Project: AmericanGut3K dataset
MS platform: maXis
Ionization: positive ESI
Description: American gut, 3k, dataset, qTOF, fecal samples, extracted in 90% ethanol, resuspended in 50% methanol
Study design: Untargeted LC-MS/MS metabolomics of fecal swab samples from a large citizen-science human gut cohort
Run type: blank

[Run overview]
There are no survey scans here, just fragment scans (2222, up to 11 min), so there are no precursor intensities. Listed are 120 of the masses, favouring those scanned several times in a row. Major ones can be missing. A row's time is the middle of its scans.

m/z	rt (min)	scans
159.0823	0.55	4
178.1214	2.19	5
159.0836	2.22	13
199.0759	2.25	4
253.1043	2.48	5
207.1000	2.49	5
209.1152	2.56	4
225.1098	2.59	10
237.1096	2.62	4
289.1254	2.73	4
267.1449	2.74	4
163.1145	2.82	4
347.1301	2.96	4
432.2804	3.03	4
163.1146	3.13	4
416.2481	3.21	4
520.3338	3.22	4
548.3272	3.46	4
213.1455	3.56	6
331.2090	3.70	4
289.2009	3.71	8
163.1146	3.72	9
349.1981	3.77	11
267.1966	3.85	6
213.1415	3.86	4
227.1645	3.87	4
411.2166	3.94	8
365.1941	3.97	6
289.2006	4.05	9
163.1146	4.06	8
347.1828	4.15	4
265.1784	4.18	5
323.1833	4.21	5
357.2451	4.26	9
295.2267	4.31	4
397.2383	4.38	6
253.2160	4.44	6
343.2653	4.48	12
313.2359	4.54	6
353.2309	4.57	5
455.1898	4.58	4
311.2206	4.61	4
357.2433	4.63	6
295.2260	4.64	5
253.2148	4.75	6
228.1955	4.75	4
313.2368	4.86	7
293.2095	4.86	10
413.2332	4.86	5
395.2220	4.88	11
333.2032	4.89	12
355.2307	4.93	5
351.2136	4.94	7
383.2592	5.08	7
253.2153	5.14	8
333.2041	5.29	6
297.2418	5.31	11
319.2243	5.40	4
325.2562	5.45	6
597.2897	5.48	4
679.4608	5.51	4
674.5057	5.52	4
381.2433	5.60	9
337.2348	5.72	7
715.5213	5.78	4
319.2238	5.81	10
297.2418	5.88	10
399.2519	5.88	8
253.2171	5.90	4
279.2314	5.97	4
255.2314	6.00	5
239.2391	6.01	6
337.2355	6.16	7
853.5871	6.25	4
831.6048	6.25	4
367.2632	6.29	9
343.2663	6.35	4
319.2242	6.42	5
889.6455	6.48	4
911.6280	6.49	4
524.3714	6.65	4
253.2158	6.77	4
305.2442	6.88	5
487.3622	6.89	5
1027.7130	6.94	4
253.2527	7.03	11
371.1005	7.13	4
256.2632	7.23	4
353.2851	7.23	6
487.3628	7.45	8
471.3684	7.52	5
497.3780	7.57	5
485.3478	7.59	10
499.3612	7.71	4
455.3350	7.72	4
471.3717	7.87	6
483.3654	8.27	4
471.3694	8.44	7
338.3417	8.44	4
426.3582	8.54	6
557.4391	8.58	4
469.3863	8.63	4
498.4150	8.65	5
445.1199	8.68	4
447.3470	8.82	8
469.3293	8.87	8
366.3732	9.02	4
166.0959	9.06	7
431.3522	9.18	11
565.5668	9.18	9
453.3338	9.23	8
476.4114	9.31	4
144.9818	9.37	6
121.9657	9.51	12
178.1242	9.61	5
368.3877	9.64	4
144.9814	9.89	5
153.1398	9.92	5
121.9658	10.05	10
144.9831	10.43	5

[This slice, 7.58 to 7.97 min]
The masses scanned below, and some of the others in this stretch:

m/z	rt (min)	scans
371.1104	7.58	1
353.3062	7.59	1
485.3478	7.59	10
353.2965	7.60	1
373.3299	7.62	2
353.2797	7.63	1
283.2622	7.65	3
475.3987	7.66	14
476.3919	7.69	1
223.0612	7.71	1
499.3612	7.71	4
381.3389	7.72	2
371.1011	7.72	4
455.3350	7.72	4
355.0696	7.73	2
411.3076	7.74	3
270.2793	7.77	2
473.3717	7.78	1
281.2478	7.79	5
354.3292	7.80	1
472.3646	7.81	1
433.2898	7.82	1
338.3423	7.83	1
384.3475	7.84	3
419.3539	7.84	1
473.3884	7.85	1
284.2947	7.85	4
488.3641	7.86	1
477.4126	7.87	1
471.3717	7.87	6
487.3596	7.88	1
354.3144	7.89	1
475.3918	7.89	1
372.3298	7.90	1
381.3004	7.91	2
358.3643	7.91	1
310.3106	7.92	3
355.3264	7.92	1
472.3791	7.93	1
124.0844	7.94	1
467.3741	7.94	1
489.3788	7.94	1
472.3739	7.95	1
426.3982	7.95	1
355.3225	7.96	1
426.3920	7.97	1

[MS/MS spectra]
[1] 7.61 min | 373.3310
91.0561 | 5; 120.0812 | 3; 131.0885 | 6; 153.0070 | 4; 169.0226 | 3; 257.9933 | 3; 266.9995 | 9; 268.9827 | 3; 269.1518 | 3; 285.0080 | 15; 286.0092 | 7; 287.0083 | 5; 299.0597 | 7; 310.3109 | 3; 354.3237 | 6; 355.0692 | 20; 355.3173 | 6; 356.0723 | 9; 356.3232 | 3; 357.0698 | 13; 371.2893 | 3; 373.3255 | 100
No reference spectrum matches. No formula scored well. Fragments with one fitting formula: 120.0812 C8H10N+.

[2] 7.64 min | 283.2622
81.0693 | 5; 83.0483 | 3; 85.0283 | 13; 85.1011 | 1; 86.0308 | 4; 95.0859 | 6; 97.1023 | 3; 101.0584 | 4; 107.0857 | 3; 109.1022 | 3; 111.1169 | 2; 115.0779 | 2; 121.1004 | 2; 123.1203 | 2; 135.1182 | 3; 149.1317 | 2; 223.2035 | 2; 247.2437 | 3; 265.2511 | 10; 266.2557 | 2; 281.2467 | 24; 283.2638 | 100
C18H35O2+; most likely C18H34O2 as [M+H]+. No structure assigned.

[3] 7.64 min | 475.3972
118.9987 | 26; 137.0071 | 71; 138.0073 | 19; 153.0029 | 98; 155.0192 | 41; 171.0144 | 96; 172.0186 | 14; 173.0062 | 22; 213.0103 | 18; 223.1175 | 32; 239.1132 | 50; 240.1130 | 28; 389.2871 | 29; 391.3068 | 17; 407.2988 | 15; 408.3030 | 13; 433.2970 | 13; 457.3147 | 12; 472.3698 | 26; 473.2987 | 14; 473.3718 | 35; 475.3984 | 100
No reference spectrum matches. No formula scored well.

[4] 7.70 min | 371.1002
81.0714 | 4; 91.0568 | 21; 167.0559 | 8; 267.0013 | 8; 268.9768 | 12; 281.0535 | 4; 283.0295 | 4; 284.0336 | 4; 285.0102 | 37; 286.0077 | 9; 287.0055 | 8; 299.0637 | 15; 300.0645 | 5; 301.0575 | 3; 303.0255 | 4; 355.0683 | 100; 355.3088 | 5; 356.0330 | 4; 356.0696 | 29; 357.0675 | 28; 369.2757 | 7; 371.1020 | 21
Likely siloxane background ion. Confidence 0.95.

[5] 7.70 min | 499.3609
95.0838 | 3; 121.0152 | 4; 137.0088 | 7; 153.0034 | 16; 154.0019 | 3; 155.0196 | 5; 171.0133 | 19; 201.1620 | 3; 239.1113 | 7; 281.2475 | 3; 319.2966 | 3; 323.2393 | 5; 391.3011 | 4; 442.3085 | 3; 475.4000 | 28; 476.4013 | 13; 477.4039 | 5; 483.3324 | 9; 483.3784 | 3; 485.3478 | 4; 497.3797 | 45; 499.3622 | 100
Ion formula probably C26H52NaO7+. This ion alone may not settle the call.

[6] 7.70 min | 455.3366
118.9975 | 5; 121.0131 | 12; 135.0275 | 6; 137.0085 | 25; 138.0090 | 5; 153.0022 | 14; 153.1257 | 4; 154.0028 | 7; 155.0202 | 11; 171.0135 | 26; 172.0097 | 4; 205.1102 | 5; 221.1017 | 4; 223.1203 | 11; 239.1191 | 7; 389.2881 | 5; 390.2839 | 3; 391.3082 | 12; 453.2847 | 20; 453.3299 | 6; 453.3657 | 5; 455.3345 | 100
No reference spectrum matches. No formula scored well.

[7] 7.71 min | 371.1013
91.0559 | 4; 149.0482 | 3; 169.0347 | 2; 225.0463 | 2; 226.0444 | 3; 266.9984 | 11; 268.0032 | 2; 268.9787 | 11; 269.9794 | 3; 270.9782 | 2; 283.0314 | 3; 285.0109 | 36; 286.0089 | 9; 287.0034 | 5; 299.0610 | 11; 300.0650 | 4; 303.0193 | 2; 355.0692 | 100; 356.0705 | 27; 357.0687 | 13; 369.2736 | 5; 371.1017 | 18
Likely siloxane background ion. Confidence 0.95.

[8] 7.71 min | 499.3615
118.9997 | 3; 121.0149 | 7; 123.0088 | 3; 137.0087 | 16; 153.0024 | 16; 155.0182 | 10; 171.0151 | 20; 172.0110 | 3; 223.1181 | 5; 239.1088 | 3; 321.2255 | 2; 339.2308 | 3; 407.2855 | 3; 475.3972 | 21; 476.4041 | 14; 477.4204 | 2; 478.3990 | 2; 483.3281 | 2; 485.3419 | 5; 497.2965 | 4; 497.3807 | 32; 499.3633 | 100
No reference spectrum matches. No formula scored well.

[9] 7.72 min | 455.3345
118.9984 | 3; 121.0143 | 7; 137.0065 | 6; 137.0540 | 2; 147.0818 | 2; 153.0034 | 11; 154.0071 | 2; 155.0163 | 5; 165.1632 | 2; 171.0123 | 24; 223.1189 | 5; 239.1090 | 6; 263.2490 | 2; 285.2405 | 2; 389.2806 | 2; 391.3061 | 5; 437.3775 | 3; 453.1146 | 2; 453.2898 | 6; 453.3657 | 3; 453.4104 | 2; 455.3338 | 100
Ion formula probably C24H48NaO6+. This ion alone may not settle the call.

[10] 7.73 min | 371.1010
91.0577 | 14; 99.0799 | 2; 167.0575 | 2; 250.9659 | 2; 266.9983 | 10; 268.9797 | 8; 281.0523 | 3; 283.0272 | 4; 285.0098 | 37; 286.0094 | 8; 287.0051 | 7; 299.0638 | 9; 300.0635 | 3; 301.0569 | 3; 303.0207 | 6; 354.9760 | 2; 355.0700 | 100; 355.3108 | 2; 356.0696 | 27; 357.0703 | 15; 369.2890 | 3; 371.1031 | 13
Likely siloxane background ion. Confidence 0.95.

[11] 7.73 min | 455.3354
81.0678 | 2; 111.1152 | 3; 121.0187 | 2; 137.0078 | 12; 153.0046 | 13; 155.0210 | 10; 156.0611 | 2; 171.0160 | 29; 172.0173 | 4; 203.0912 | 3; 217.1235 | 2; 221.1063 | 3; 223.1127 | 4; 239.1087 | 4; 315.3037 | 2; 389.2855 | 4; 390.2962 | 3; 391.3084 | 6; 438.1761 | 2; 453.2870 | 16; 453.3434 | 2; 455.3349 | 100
Ion formula probably C24H48NaO6+. This ion alone may not settle the call.

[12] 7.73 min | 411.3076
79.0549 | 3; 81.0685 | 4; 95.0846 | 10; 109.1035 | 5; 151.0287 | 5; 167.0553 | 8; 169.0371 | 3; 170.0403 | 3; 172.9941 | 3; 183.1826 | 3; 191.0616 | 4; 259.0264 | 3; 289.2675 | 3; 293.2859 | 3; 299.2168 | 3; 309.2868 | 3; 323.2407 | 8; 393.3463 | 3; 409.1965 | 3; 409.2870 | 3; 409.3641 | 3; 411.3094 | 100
Ion formula probably C22H44NaO5+. This ion alone may not settle the call.

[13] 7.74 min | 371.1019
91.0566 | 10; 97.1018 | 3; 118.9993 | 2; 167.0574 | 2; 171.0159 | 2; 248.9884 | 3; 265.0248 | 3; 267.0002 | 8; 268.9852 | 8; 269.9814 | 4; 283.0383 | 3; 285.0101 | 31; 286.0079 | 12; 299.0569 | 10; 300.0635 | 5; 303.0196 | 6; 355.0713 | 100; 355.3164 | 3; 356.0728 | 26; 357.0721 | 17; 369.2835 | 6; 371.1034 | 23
Likely siloxane background ion. Confidence 0.95.

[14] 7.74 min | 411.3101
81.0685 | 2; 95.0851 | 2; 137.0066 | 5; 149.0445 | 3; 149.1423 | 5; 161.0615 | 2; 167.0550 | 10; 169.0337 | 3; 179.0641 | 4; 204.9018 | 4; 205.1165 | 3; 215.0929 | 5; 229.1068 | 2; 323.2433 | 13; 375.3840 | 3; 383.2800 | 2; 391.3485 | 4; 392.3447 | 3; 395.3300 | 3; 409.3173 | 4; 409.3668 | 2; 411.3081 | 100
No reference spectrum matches. No formula scored well. Mass differences fit C2H4 to 383.2800. Fragments with one fitting formula: 95.0851 C7H11+.

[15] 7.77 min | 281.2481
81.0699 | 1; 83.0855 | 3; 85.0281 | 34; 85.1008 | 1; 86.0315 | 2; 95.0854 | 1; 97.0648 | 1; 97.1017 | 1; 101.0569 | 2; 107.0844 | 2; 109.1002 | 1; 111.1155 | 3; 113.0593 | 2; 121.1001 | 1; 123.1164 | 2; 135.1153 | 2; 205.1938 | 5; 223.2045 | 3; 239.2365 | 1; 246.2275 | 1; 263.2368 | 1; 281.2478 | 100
C18H33O2+; most likely C18H32O2 as [M+H]+. No structure assigned. Confidence 0.82.
Candidates for C18H32O2 [M+H]+, with the chance of each: 14% CCCCCCCCCCCCC1CC(=O)C=C(C)O1 (in silico) | 4% 5,5-dihexylcyclohexane-1,3-dione, CCCCCCC1(CCCCCC)CC(=O)CC(=O)C1 | 82% not listed
Annotated peaks: 281.2478: C18H33O2+ (precursor) | 223.2045: C15H27O+ (loss of C3H6O) | 205.1938: C15H25+ (loss of C3H8O2) | 123.1164: C9H15+ | 121.1001: C9H13+ | 113.0593: C6H9O2+ | 107.0844: C8H11+ | 97.0648: C6H9O+ | 85.0281: C4H5O2+ | 83.0855: C6H11+

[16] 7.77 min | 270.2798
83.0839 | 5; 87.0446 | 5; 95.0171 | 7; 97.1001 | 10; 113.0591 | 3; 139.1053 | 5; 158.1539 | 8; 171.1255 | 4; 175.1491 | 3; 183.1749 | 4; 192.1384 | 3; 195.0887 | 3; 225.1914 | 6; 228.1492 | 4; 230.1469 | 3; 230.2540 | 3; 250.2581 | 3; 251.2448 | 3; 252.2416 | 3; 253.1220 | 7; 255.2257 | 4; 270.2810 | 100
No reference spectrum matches. No formula scored well. Fragments with one fitting formula: 158.1539 C9H20NO+, 97.1001 C7H13+.

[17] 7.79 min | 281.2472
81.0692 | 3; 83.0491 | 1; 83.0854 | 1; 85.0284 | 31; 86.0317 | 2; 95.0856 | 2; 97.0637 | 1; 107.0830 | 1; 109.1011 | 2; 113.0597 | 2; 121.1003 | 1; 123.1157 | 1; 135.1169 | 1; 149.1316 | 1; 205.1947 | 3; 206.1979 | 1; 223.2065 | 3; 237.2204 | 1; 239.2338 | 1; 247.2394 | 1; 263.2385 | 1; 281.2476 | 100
C18H33O2+; most likely C18H32O2 as [M+H]+. No structure assigned. Confidence 0.83.
Candidates for C18H32O2 [M+H]+, with the chance of each: 14% CCCCCCCCCCCCC1CC(=O)C=C(C)O1 (in silico) | 4% 5,5-dihexylcyclohexane-1,3-dione, CCCCCCC1(CCCCCC)CC(=O)CC(=O)C1 | 82% not listed
Annotated peaks: 281.2476: C18H33O2+ (precursor) | 223.2065: C15H27O+ (loss of C3H6O) | 205.1947: C15H25+ (loss of C3H8O2) | 121.1003: C9H13+ | 113.0597: C6H9O2+ | 109.1011: C8H13+ | 95.0856: C7H11+ | 85.0284: C4H5O2+ | 83.0854: C6H11+ | 81.0692: C6H9+

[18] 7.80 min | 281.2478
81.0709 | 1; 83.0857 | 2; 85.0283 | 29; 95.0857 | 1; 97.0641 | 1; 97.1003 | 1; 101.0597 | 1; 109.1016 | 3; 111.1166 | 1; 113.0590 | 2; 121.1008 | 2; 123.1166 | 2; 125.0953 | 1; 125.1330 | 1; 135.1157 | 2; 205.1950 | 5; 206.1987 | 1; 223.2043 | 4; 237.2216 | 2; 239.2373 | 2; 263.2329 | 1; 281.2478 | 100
C18H33O2+; most likely C18H32O2 as [M+H]+. No structure assigned. Confidence 0.83.
Candidates for C18H32O2 [M+H]+, with the chance of each: 14% CCCCCCCCCCCCC1CC(=O)C=C(C)O1 (in silico) | 4% 5,5-dihexylcyclohexane-1,3-dione, CCCCCCC1(CCCCCC)CC(=O)CC(=O)C1 | 82% not listed
Annotated peaks: 281.2478: C18H33O2+ (precursor) | 239.2373: C16H31O+ (loss of C2H2O) | 237.2216: C16H29O+ (loss of C2H4O) | 223.2043: C15H27O+ (loss of C3H6O) | 205.1950: C15H25+ (loss of C3H8O2) | 135.1157: C10H15+ | 123.1166: C9H15+ | 121.1008: C9H13+ | 113.0590: C6H9O2+ | 111.1166: C8H15+ | 109.1016: C8H13+ | 97.1003: C7H13+ | 95.0857: C7H11+ | 85.0283: C4H5O2+ | 83.0857: C6H11+

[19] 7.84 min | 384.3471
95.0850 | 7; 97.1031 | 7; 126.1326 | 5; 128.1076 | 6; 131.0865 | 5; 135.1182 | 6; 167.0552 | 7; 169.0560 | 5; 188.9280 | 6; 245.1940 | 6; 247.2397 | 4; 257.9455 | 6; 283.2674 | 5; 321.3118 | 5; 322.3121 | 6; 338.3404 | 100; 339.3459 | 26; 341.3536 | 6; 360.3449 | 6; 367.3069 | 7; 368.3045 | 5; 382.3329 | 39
Composition C23H46NO3+; not identified further. Confidence 0.99.
Annotated peaks: 338.3404: C22H44NO+ (loss of CH2O2) | 128.1076: C7H14NO+ | 95.0850: C7H11+

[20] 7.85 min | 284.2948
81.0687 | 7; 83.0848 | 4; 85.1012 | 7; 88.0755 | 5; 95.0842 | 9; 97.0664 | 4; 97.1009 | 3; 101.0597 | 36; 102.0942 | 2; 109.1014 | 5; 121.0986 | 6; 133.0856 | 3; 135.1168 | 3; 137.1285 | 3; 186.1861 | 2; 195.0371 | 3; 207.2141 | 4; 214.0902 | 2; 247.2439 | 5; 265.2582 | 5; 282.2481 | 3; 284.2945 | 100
C18H38NO+; most likely C18H37NO as [M+H]+. No structure assigned.

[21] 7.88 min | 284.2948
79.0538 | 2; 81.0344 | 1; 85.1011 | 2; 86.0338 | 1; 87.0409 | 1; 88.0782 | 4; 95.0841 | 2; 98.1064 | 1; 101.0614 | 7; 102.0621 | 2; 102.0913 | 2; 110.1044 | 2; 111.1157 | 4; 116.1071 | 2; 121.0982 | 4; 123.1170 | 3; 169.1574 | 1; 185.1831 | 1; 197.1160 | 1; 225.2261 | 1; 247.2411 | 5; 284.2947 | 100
Ion formula probably C18H38NO+.

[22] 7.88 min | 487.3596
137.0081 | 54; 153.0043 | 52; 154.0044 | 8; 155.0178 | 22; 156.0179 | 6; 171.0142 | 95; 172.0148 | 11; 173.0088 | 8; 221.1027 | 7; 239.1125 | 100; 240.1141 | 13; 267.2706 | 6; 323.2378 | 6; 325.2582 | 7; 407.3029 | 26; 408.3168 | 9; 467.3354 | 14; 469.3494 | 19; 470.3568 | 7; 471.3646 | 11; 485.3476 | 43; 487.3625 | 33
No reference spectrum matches. No formula scored well. Mass differences fit H2O to 469.3494. Fragments with one fitting formula: 173.0088 C6H5O6+.

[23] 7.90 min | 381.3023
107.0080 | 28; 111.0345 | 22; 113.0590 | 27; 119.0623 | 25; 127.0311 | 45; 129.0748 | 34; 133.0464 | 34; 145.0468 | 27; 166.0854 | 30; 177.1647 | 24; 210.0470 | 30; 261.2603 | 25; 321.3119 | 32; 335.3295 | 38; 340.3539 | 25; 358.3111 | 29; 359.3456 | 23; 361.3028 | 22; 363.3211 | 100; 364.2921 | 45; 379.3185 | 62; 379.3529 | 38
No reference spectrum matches. No formula scored well.

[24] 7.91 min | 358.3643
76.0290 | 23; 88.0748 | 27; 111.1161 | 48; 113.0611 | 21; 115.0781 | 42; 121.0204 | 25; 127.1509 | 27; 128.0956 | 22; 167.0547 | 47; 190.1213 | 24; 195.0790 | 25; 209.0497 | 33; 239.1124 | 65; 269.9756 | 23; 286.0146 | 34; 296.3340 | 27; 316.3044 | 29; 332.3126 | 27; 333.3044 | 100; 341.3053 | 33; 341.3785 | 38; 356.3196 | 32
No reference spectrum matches. No formula scored well. Fragments with one fitting formula: 111.1161 C8H15+, 88.0748 C4H10NO+.

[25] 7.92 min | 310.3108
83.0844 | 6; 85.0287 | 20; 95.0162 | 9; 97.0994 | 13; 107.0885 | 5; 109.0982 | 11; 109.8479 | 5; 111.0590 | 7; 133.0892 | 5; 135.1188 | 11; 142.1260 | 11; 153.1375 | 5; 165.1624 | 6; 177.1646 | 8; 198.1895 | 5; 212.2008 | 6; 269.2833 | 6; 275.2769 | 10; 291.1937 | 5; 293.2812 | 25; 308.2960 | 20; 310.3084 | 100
Ion formula probably C20H40NO+.

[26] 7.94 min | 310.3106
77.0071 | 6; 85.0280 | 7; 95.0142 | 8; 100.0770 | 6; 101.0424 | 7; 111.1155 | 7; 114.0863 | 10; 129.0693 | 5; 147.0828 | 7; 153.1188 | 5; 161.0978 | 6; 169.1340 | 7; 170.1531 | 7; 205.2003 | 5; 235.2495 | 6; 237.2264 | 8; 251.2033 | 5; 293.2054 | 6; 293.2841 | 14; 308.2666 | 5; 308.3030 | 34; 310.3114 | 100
Ion formula probably C20H40NO+.

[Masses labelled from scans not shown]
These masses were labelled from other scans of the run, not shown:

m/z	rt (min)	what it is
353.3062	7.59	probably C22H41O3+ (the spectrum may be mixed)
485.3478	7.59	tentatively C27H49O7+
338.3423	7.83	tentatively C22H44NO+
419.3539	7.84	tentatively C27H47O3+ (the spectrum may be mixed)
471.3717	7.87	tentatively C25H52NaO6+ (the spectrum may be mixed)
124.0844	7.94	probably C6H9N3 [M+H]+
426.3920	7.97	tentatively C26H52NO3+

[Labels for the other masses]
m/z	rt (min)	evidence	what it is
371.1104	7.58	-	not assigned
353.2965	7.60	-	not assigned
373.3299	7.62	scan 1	not assigned
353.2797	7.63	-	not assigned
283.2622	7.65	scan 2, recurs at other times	probably C18H34O2 [M+H]+ (perhaps background, or a peak's tail)
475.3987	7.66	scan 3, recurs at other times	not assigned (perhaps background, or a peak's tail)
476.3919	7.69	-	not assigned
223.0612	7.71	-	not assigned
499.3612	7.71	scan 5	tentatively C26H52NaO7+
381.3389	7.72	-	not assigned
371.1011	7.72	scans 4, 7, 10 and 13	probably a siloxane background ion
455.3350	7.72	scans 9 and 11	tentatively C24H48NaO6+
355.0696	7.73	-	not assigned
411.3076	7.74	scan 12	tentatively C22H44NaO5+
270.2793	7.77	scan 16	not assigned
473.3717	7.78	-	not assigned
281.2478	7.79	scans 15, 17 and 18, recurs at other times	probably C18H32O2 [M+H]+ (perhaps background, or a peak's tail)
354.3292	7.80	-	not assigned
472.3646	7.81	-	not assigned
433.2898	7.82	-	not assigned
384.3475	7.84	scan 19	C23H46NO3+
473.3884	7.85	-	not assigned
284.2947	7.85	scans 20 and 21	probably C18H37NO [M+H]+
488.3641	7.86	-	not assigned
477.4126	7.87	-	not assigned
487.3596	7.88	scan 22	not assigned
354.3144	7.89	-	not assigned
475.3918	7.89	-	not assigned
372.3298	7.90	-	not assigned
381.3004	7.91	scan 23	not assigned
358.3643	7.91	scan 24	not assigned
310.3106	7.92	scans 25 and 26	tentatively C20H40NO+
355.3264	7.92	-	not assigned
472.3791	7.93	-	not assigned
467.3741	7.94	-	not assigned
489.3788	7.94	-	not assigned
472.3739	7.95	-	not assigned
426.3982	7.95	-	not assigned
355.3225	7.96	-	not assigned